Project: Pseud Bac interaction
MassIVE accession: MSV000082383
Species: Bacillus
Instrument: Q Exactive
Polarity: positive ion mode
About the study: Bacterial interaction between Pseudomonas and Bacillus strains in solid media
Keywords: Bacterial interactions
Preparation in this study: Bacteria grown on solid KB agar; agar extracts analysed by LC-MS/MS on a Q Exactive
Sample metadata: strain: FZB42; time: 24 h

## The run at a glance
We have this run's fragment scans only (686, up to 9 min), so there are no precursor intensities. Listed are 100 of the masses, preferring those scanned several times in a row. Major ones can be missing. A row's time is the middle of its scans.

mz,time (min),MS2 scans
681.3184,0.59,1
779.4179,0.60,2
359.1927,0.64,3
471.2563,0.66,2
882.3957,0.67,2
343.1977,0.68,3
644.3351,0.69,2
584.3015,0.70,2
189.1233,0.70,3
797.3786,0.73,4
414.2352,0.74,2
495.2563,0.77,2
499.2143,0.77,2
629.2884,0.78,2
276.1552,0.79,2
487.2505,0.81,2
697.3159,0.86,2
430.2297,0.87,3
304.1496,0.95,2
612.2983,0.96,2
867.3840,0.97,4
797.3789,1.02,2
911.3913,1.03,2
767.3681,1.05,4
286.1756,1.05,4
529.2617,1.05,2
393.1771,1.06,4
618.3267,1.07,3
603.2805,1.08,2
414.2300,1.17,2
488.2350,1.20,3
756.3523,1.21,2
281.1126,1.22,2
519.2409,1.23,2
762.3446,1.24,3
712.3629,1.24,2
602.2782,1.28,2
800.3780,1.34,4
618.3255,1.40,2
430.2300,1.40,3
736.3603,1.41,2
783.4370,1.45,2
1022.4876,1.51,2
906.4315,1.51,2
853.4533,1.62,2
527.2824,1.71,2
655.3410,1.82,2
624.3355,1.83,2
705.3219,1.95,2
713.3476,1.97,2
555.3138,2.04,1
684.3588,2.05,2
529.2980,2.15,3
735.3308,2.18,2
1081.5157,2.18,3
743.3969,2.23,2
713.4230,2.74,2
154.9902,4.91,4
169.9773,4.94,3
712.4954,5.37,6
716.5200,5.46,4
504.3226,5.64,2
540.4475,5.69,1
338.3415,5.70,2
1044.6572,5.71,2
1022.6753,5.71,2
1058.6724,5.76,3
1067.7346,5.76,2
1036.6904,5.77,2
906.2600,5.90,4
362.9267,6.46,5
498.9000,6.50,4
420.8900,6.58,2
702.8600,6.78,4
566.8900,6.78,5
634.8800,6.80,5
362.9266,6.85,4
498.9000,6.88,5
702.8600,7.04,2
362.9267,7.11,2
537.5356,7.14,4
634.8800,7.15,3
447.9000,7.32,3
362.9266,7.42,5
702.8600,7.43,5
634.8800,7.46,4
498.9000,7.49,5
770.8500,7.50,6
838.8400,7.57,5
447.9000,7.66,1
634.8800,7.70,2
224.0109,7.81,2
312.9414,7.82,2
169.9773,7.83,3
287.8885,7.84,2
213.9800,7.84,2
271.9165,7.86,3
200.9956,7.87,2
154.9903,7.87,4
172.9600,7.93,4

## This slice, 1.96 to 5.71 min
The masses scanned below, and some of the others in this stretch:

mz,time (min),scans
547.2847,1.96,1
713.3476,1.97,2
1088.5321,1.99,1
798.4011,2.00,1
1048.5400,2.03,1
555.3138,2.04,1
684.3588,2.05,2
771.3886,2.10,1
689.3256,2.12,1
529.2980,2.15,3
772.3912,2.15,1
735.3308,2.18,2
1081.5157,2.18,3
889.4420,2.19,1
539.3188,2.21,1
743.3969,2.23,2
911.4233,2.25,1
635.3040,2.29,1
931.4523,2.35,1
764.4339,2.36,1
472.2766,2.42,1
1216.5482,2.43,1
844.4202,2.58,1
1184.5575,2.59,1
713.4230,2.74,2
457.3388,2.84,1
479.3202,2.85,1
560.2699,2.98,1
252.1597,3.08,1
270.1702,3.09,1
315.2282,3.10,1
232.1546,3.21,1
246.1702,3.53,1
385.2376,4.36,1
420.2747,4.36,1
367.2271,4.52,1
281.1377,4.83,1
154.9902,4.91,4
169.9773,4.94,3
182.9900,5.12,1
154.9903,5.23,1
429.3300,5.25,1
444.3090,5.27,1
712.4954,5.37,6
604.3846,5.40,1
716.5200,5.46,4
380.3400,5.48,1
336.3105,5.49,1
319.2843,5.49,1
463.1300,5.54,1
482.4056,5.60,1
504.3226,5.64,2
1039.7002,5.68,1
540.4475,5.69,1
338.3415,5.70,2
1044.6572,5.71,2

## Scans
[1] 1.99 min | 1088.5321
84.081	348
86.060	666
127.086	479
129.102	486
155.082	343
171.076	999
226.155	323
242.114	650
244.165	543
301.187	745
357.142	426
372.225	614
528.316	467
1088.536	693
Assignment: Low-mass fragments fit 171.076 C7H11N2O3+, 129.102 C6H13N2O+, 86.060 C4H8NO+, 84.081 C5H10N+. No formula scored well. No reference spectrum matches.

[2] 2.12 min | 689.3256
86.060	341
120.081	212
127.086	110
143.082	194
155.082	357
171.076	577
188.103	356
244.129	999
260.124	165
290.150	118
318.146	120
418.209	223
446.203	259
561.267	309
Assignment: Likely formula C31H44N8O10 ([M+H]+, ion C31H45N8O10+).
Fragment ions:
  m/z 86.060 C4H8NO+
  m/z 120.081 C8H10N+
  m/z 143.082 C6H11N2O2+
  m/z 171.076 C7H11N2O3+
  m/z 188.103 C7H14N3O3+
  m/z 244.129 C10H18N3O4+
  m/z 260.124 C10H18N3O5+
  m/z 290.150 C15H20N3O3+
  m/z 318.146 C17H16N7+
  m/z 561.267 C26H37N6O8+ loss of C5H8N2O2

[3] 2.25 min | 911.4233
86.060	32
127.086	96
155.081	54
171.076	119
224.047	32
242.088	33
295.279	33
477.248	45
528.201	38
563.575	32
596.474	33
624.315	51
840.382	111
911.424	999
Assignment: Low-mass fragments fit 171.076 C7H11N2O3+, 86.060 C4H8NO+. No formula scored well. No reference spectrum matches.

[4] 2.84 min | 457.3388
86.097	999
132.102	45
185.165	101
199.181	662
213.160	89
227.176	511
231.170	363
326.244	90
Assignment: Likely formula C23H44N4O5 ([M+H]+, ion C23H45N4O5+).
Fragment ions:
  m/z 86.097 C5H12N+
  m/z 132.102 C6H14NO2+
  m/z 185.165 C10H21N2O+
  m/z 199.181 C11H23N2O+
  m/z 213.160 C11H21N2O2+
  m/z 227.176 C12H23N2O2+
  m/z 231.170 C11H23N2O3+
  m/z 326.244 C17H32N3O3+ loss of C6H13NO2

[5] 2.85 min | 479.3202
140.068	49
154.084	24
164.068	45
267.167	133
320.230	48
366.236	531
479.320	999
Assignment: Elutes with scan 4, and the two masses fit one molecule, C23H44N4O5, as [M+H]+ there and [M+Na]+ here. That would make the ion C23H44N4NaO5+.
Fragment ions:
  m/z 140.068 C5H11NNaO2+
  m/z 154.084 C6H13NNaO2+
  m/z 164.068 C7H11NNaO2+
  m/z 320.230 C16H31N3NaO2+ loss of C7H13NO3
  m/z 366.236 C17H33N3NaO4+ loss of C6H11NO
  m/z 479.320 C23H44N4NaO5+ (precursor)

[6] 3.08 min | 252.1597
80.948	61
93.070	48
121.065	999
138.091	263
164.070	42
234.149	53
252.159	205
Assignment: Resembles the [M+H]+ spectrum of 3-hydroxypentanoyl tyramine (CCC(O)CC(=O)NCCc1ccc(O)cc1, m/z 238.1438); the precursor differs by +CH2. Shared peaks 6, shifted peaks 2. That gives C14H21NO3 ([M+H]+). Most simply one more CH2 (methylated form or homolog), position undetermined.
Fragment ions:
  m/z 93.070 C7H9+ loss of C7H13NO3
  m/z 121.065 C8H9O+ loss of C6H13NO2
  m/z 138.091 C8H12NO+ loss of C6H10O2
  m/z 164.070 C9H10NO2+ loss of C5H12O
  m/z 234.149 C14H20NO2+ loss of H2O
  m/z 252.159 C14H22NO3+ (precursor)

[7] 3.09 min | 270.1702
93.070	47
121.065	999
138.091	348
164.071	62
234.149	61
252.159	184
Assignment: Likely formula C14H23NO4 ([M+H]+, ion C14H24NO4+).
Fragment ions:
  m/z 93.070 C7H9+ loss of C7H15NO4
  m/z 121.065 C8H9O+ loss of C6H15NO3
  m/z 138.091 C8H12NO+ loss of C6H12O3
  m/z 234.149 C14H20NO2+ loss of 2 H2O
  m/z 252.159 C14H22NO3+ loss of H2O

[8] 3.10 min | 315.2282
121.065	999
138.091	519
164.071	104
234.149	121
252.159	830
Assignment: Best formula C16H30N2O4 as [M+H]+; not identified further.
Fragment ions:
  m/z 121.065 C8H9O+
  m/z 138.091 C8H12NO+ loss of C8H19NO3
  m/z 164.071 C9H10NO2+
  m/z 234.149 C14H20NO2+
  m/z 252.159 C14H22NO3+

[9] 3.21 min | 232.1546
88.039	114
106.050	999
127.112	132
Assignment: Composition C11H22NO4+; not identified further. Class: Carboxylic acids and derivatives.
Fragment ions:
  m/z 88.039 C3H6NO2+ loss of C8H16O2
  m/z 106.050 C3H8NO3+ loss of C8H14O
  m/z 127.112 C8H15O+ loss of C3H7NO3

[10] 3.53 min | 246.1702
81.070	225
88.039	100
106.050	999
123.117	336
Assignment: Composition C12H24NO4+; not identified further. Class: Carboxylic acids and derivatives.
Fragment ions:
  m/z 81.070 C6H9+ loss of C6H15NO4
  m/z 88.039 C3H6NO2+ loss of C9H18O2
  m/z 106.050 C3H8NO3+ loss of C9H16O
  m/z 123.117 C9H15+ loss of C3H9NO4

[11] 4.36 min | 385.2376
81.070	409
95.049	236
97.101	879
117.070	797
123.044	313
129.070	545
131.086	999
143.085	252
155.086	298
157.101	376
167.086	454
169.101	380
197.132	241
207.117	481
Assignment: Composition C24H33O4+; not identified further.
Fragment ions:
  m/z 81.070 C6H9+
  m/z 95.049 C6H7O+
  m/z 97.101 C7H13+
  m/z 117.070 C9H9+
  m/z 123.044 C7H7O2+
  m/z 129.070 C10H9+
  m/z 131.086 C10H11+
  m/z 143.085 C11H11+
  m/z 157.101 C12H13+
  m/z 167.086 C13H11+
  m/z 169.101 C13H13+
  m/z 197.132 C15H17+ loss of C9H16O4
  m/z 207.117 C16H15+ loss of C8H18O4

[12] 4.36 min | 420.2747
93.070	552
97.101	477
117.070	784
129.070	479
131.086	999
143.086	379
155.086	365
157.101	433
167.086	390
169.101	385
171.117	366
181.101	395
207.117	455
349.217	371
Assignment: [M+NH4]+ of C24H34O5; best candidate, uncertain: Macrolactin A, CC1CCCC=CC=CC(O)CC(O)CC=CC=CC(O)CC=CC=CC(=O)O1.
Fragment ions:
  m/z 93.070 C7H9+
  m/z 97.101 C7H13+
  m/z 117.070 C9H9+
  m/z 129.070 C10H9+
  m/z 131.086 C10H11+
  m/z 143.086 C11H11+
  m/z 157.101 C12H13+
  m/z 167.086 C13H11+
  m/z 169.101 C13H13+
  m/z 171.117 C13H15+
  m/z 181.101 C14H13+
  m/z 207.117 C16H15+
  m/z 349.217 C24H29O2+
Chance of each structure for C24H34O5 [M+NH4]+:
  0.60 Macrolactin A, CC1CCCC=CC=CC(O)CC(O)CC=CC=CC(O)CC=CC=CC(=O)O1
  0.13 Macrolactin L, CC1CCCC(O)C=CC2C(O)CC(O)CC2C=CC=CCC=CC=CC(=O)O1
  0.04 Macrolactin G, CC1CCCC=CC=CC(O)CC(O)CC=CC(O)C=CCC=CC=CC(=O)O1
  0.23 other

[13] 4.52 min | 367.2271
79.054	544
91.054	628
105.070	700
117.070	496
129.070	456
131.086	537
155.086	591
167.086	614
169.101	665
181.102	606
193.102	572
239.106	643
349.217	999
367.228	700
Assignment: Composition C24H31O3+; not identified further.
Fragment ions:
  m/z 79.054 C6H7+
  m/z 91.054 C7H7+
  m/z 105.070 C8H9+
  m/z 117.070 C9H9+
  m/z 129.070 C10H9+
  m/z 131.086 C10H11+
  m/z 167.086 C13H11+
  m/z 169.101 C13H13+ loss of C11H18O3
  m/z 181.102 C14H13+ loss of C10H18O3
  m/z 193.102 C15H13+ loss of C9H18O3
  m/z 239.106 C16H15O2+ loss of C8H16O
  m/z 349.217 C24H29O2+ loss of H2O
  m/z 367.228 C24H31O3+ (precursor)

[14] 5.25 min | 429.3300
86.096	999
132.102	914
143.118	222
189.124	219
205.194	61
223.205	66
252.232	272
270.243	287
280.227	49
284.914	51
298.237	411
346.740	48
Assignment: Likely formula C23H44N2O5 ([M+H]+, ion C23H45N2O5+). Class: Carboxylic acids and derivatives.
Fragment ions:
  m/z 86.096 C5H12N+
  m/z 132.102 C6H14NO2+
  m/z 143.118 C7H15N2O+
  m/z 189.124 C8H17N2O3+
  m/z 223.205 C15H27O+
  m/z 252.232 C16H30NO+ loss of C7H15NO4
  m/z 270.243 C16H32NO2+ loss of C7H13NO3
  m/z 280.227 C17H30NO2+ loss of C6H15NO3
  m/z 298.237 C17H32NO3+ loss of C6H13NO2

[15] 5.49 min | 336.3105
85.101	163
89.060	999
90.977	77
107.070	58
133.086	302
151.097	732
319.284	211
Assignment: [M+NH4]+ of C18H38O4; probably Triethylene Glycol Monododecyl Ether, CCCCCCCCCCCCOCCOCCOCCO or a near isomer. Class: Organooxygen compounds.
Fragment ions:
  m/z 85.101 C6H13+
  m/z 107.070 C4H11O3+
  m/z 151.097 C6H15O4+ loss of C12H27N
  m/z 319.284 C18H39O4+ loss of NH3

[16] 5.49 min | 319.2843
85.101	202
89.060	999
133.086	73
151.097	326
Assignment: Comes out with scan 15, and together they fit one molecule, C18H38O4, as [M+NH4]+ there and [M+H]+ here. That would make the ion C18H39O4+.
Fragment ions:
  m/z 85.101 C6H13+
  m/z 151.097 C6H15O4+ loss of C12H24

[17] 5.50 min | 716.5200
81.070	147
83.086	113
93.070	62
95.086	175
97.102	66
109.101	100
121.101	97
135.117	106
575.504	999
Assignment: Fragments are those of a phosphatidylethanolamine. Mass fits PE 34:2, C39H74NO8P, as [M+H]+. Sum composition; the individual chains are not resolved.
Fragment ions:
  m/z 81.070 C6H9+
  m/z 83.086 C6H11+
  m/z 93.070 C7H9+
  m/z 95.086 C7H11+
  m/z 97.102 C7H13+
  m/z 109.101 C8H13+
  m/z 121.101 C9H13+
  m/z 135.117 C10H15+
  m/z 575.504 C37H67O4+ loss of C2H8NO4P

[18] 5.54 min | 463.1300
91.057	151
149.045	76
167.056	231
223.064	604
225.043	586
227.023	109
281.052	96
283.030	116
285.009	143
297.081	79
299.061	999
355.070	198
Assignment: Reads as siloxane background ion.

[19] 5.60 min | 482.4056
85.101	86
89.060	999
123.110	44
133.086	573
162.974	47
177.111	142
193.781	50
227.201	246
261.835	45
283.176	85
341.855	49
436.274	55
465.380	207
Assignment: Likely formula C25H52O7 ([M+NH4]+, ion C25H56NO7+). Class: Organooxygen compounds.
Fragment ions:
  m/z 85.101 C6H13+
  m/z 227.201 C14H27O2+
  m/z 283.176 C12H27O7+ loss of C13H29N
  m/z 465.380 C25H53O7+ loss of NH3

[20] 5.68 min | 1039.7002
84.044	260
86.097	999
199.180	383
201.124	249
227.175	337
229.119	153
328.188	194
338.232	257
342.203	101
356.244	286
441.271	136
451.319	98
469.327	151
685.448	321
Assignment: Surfactin B, CC(C)CCCCCCCCC1CC(=O)NC(CCC(=O)O)C(=O)NC(CC(C)C)C(=O)NC(CC(C)C)C(=O)NC(C(C)C)C(=O)NC(CC(=O)O)C(=O)NC(CC(C)C)C(=O)NC(CC(C)C)C(=O)O1 or a close isomer (C52H91N7O13, [M+NH4]+). Class: Peptidomimetics.
Fragment ions:
  m/z 84.044 C4H6NO+
  m/z 86.097 C5H12N+
  m/z 199.180 C11H23N2O+
  m/z 201.124 C9H17N2O3+
  m/z 227.175 C12H23N2O2+
  m/z 338.232 C19H32NO4+
Chance of each structure for C52H91N7O13 [M+NH4]+:
  0.17 Surfactin B, CC(C)CCCCCCCCC1CC(=O)NC(CCC(=O)O)C(=O)NC(CC(C)C)C(=O)NC(CC(C)C)C(=O)NC(C(C)C)C(=O)NC(CC(=O)O)C(=O)NC(CC(C)C)C(=O)NC(CC(C)C)C(=O)O1
  0.09 Surfactin, CCCCCCCCCCCC1CC(=O)NC(CCC(=O)O)C(=O)NC(CC(C)C)C(=O)NC(CC(C)C)C(=O)NC(C(C)C)C(=O)NC(CC(=O)O)C(=O)NC(CC(C)C)C(=O)NC(CC(C)C)C(=O)O1
  0.06 CCC(C)C1NC(=O)C(CC(C)C)NC(=O)C(CC(=O)O)NC(=O)C(C(C)C)NC(=O)C(CC(C)C)NC(=O)C(CC(C)C)NC(=O)C(CCC(=O)O)NC(=O)CC(CCCCCCCCC(C)C)OC1=O
  0.04 CCC(C)CCCCCCCC1CC(=O)NC(CCC(=O)O)C(=O)NC(CC(C)C)C(=O)NC(CC(C)C)C(=O)NC(C(C)C)C(=O)NC(CC(=O)O)C(=O)NC(CC(C)C)C(=O)NC(CC(C)C)C(=O)O1
  0.64 other

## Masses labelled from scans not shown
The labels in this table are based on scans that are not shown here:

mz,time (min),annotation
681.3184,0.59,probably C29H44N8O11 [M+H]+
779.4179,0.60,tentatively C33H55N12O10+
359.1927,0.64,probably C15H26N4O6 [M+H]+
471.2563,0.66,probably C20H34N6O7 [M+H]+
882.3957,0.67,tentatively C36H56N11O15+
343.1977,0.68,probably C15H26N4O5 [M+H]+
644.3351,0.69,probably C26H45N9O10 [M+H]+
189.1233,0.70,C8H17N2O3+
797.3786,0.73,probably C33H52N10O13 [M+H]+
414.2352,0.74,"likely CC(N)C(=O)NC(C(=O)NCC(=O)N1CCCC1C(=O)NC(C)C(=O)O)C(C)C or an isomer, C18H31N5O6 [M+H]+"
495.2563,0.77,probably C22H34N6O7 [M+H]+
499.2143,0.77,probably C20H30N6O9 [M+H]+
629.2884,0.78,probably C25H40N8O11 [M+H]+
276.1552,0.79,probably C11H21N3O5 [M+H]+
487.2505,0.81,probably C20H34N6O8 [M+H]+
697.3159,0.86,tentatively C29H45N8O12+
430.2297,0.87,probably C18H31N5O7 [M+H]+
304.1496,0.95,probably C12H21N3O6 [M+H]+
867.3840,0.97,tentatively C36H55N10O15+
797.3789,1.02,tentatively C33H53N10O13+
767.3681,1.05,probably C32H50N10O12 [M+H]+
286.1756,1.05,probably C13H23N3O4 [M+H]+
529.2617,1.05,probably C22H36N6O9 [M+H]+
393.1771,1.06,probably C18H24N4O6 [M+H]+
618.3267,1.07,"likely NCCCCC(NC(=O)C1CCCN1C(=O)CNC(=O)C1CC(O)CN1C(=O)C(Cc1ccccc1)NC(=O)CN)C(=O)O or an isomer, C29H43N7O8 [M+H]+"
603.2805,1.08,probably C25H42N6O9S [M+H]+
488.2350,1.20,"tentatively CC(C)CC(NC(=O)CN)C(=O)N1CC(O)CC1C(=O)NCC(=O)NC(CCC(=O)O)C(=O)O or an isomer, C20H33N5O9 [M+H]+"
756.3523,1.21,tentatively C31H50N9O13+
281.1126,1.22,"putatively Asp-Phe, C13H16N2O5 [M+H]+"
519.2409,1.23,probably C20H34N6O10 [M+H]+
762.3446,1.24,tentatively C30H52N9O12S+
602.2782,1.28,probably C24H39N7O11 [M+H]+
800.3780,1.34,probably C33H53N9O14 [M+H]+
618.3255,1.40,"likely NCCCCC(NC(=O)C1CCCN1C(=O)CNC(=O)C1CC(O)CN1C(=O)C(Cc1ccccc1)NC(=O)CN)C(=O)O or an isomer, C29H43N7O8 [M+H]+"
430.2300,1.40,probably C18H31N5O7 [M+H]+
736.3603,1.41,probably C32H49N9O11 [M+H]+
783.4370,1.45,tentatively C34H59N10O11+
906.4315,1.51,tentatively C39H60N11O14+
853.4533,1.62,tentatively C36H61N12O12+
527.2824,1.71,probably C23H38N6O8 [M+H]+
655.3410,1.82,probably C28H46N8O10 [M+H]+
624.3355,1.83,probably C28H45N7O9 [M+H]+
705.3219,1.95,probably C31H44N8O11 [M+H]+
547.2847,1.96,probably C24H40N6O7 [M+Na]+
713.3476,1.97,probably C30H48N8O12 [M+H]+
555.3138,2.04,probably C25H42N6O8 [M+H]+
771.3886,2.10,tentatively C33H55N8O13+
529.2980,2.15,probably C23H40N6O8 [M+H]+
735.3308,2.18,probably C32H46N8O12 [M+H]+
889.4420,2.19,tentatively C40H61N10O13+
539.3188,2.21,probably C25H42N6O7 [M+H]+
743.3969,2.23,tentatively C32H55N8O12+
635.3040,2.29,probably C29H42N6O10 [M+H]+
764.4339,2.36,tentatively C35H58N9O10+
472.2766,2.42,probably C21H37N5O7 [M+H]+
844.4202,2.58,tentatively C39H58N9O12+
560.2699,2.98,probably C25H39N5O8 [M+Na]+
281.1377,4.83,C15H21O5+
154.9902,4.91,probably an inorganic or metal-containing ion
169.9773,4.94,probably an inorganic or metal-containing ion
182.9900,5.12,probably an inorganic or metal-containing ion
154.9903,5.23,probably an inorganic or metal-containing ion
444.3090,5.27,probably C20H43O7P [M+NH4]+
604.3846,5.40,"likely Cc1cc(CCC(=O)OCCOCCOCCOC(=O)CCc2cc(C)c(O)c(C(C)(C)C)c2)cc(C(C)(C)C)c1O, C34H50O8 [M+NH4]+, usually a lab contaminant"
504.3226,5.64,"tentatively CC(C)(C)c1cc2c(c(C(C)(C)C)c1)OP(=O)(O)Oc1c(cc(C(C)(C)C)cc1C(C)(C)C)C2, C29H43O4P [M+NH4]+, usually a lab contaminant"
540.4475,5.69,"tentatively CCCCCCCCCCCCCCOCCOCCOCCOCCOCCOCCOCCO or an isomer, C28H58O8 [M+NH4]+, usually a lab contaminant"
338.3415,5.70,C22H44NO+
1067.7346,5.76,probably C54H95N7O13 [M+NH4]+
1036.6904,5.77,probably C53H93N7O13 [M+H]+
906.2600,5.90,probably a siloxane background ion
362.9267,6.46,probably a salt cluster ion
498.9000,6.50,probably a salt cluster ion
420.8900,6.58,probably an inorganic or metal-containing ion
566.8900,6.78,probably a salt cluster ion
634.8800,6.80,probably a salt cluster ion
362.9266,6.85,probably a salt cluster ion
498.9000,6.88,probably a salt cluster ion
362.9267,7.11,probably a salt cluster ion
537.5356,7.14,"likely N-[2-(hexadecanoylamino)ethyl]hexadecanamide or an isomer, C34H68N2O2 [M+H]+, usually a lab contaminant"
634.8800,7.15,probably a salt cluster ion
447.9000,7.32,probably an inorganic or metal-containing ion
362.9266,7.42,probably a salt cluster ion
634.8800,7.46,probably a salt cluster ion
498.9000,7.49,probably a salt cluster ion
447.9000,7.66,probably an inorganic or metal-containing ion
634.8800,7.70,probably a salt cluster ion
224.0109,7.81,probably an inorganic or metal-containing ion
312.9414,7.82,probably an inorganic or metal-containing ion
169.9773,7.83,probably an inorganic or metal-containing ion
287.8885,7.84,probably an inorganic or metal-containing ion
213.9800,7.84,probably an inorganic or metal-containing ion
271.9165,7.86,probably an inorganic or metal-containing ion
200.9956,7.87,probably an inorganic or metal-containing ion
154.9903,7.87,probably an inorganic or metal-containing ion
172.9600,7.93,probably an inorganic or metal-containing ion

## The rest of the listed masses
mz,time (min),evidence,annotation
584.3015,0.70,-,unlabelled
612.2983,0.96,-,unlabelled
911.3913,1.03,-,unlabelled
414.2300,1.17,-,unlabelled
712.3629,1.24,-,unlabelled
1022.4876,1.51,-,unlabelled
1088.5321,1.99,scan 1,unlabelled
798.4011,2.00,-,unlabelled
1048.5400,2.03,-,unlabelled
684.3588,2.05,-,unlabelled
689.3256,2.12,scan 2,probably C31H44N8O10 [M+H]+
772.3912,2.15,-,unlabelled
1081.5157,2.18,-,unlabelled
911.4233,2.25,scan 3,unlabelled
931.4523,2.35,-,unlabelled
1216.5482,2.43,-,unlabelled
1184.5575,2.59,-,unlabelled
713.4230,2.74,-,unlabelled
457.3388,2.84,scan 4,probably C23H44N4O5 [M+H]+
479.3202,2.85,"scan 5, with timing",probably [M+Na]+ of the molecule that gives 457.3388 (C23H44N4O5)
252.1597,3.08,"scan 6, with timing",probably [M+H-H2O]+ of the molecule that gives 270.1702 (C14H23NO4)
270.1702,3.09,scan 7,probably C14H23NO4 [M+H]+
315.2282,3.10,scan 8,probably C16H30N2O4 [M+H]+
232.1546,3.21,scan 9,C11H22NO4+
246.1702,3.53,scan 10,C12H24NO4+
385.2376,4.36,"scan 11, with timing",probably [M+H-H2O]+ of the molecule that gives 420.2747 (tentatively Macrolactin A)
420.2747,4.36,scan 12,"tentatively Macrolactin A, C24H34O5 [M+NH4]+"
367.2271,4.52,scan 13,C24H31O3+
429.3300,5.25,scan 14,probably C23H44N2O5 [M+H]+
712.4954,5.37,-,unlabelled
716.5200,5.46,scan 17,"PE 34:2, C39H74NO8P [M+H]+"
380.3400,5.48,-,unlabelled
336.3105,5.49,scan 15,"likely Triethylene Glycol Monododecyl Ether or an isomer, C18H38O4 [M+NH4]+, usually a lab contaminant"
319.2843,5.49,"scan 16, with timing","probably [M+H]+ of the molecule that gives 336.3105 (likely Triethylene Glycol Monododecyl Ether or an isomer), usually a lab contaminant"
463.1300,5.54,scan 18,probably a siloxane background ion
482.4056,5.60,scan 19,probably C25H52O7 [M+NH4]+
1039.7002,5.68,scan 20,"Surfactin B or an isomer, C52H91N7O13 [M+NH4]+"
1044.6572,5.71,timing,probably [M+Na]+ of the molecule that gives 1039.7002 (Surfactin B or an isomer)
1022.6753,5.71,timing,probably [M+H]+ of the molecule that gives 1039.7002 (Surfactin B or an isomer)
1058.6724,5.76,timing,probably [M+Na]+ of the molecule that gives 1036.6904 (C53H93N7O13)
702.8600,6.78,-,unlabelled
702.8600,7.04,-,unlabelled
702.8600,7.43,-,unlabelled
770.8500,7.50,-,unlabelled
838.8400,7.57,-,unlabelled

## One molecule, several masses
- At 2.84 min, 2 masses probably come from one molecule, C23H44N4O5: 457.3388 [M+H]+ and 479.3202 [M+Na]+.
- At 3.09 min, 2 masses probably come from one molecule, C14H23NO4: 270.1702 [M+H]+ and 252.1597 [M+H-H2O]+.
- At 4.36 min, 2 masses probably come from one molecule, tentatively Macrolactin A (C24H34O5): 420.2747 [M+NH4]+ and 385.2376 [M+H-H2O]+.
- At 5.49 min, 2 masses probably come from one molecule, likely Triethylene Glycol Monododecyl Ether or an isomer (C18H38O4), usually a lab contaminant: 336.3105 [M+NH4]+ and 319.2843 [M+H]+.
- At 5.68 min, 3 masses probably come from one molecule, Surfactin B or an isomer (C52H91N7O13): 1039.7002 [M+NH4]+, 1022.6753 [M+H]+ and 1044.6572 [M+Na]+.
- At 5.77 min, 2 masses probably come from one molecule, C53H93N7O13: 1036.6904 [M+H]+ and 1058.6724 [M+Na]+.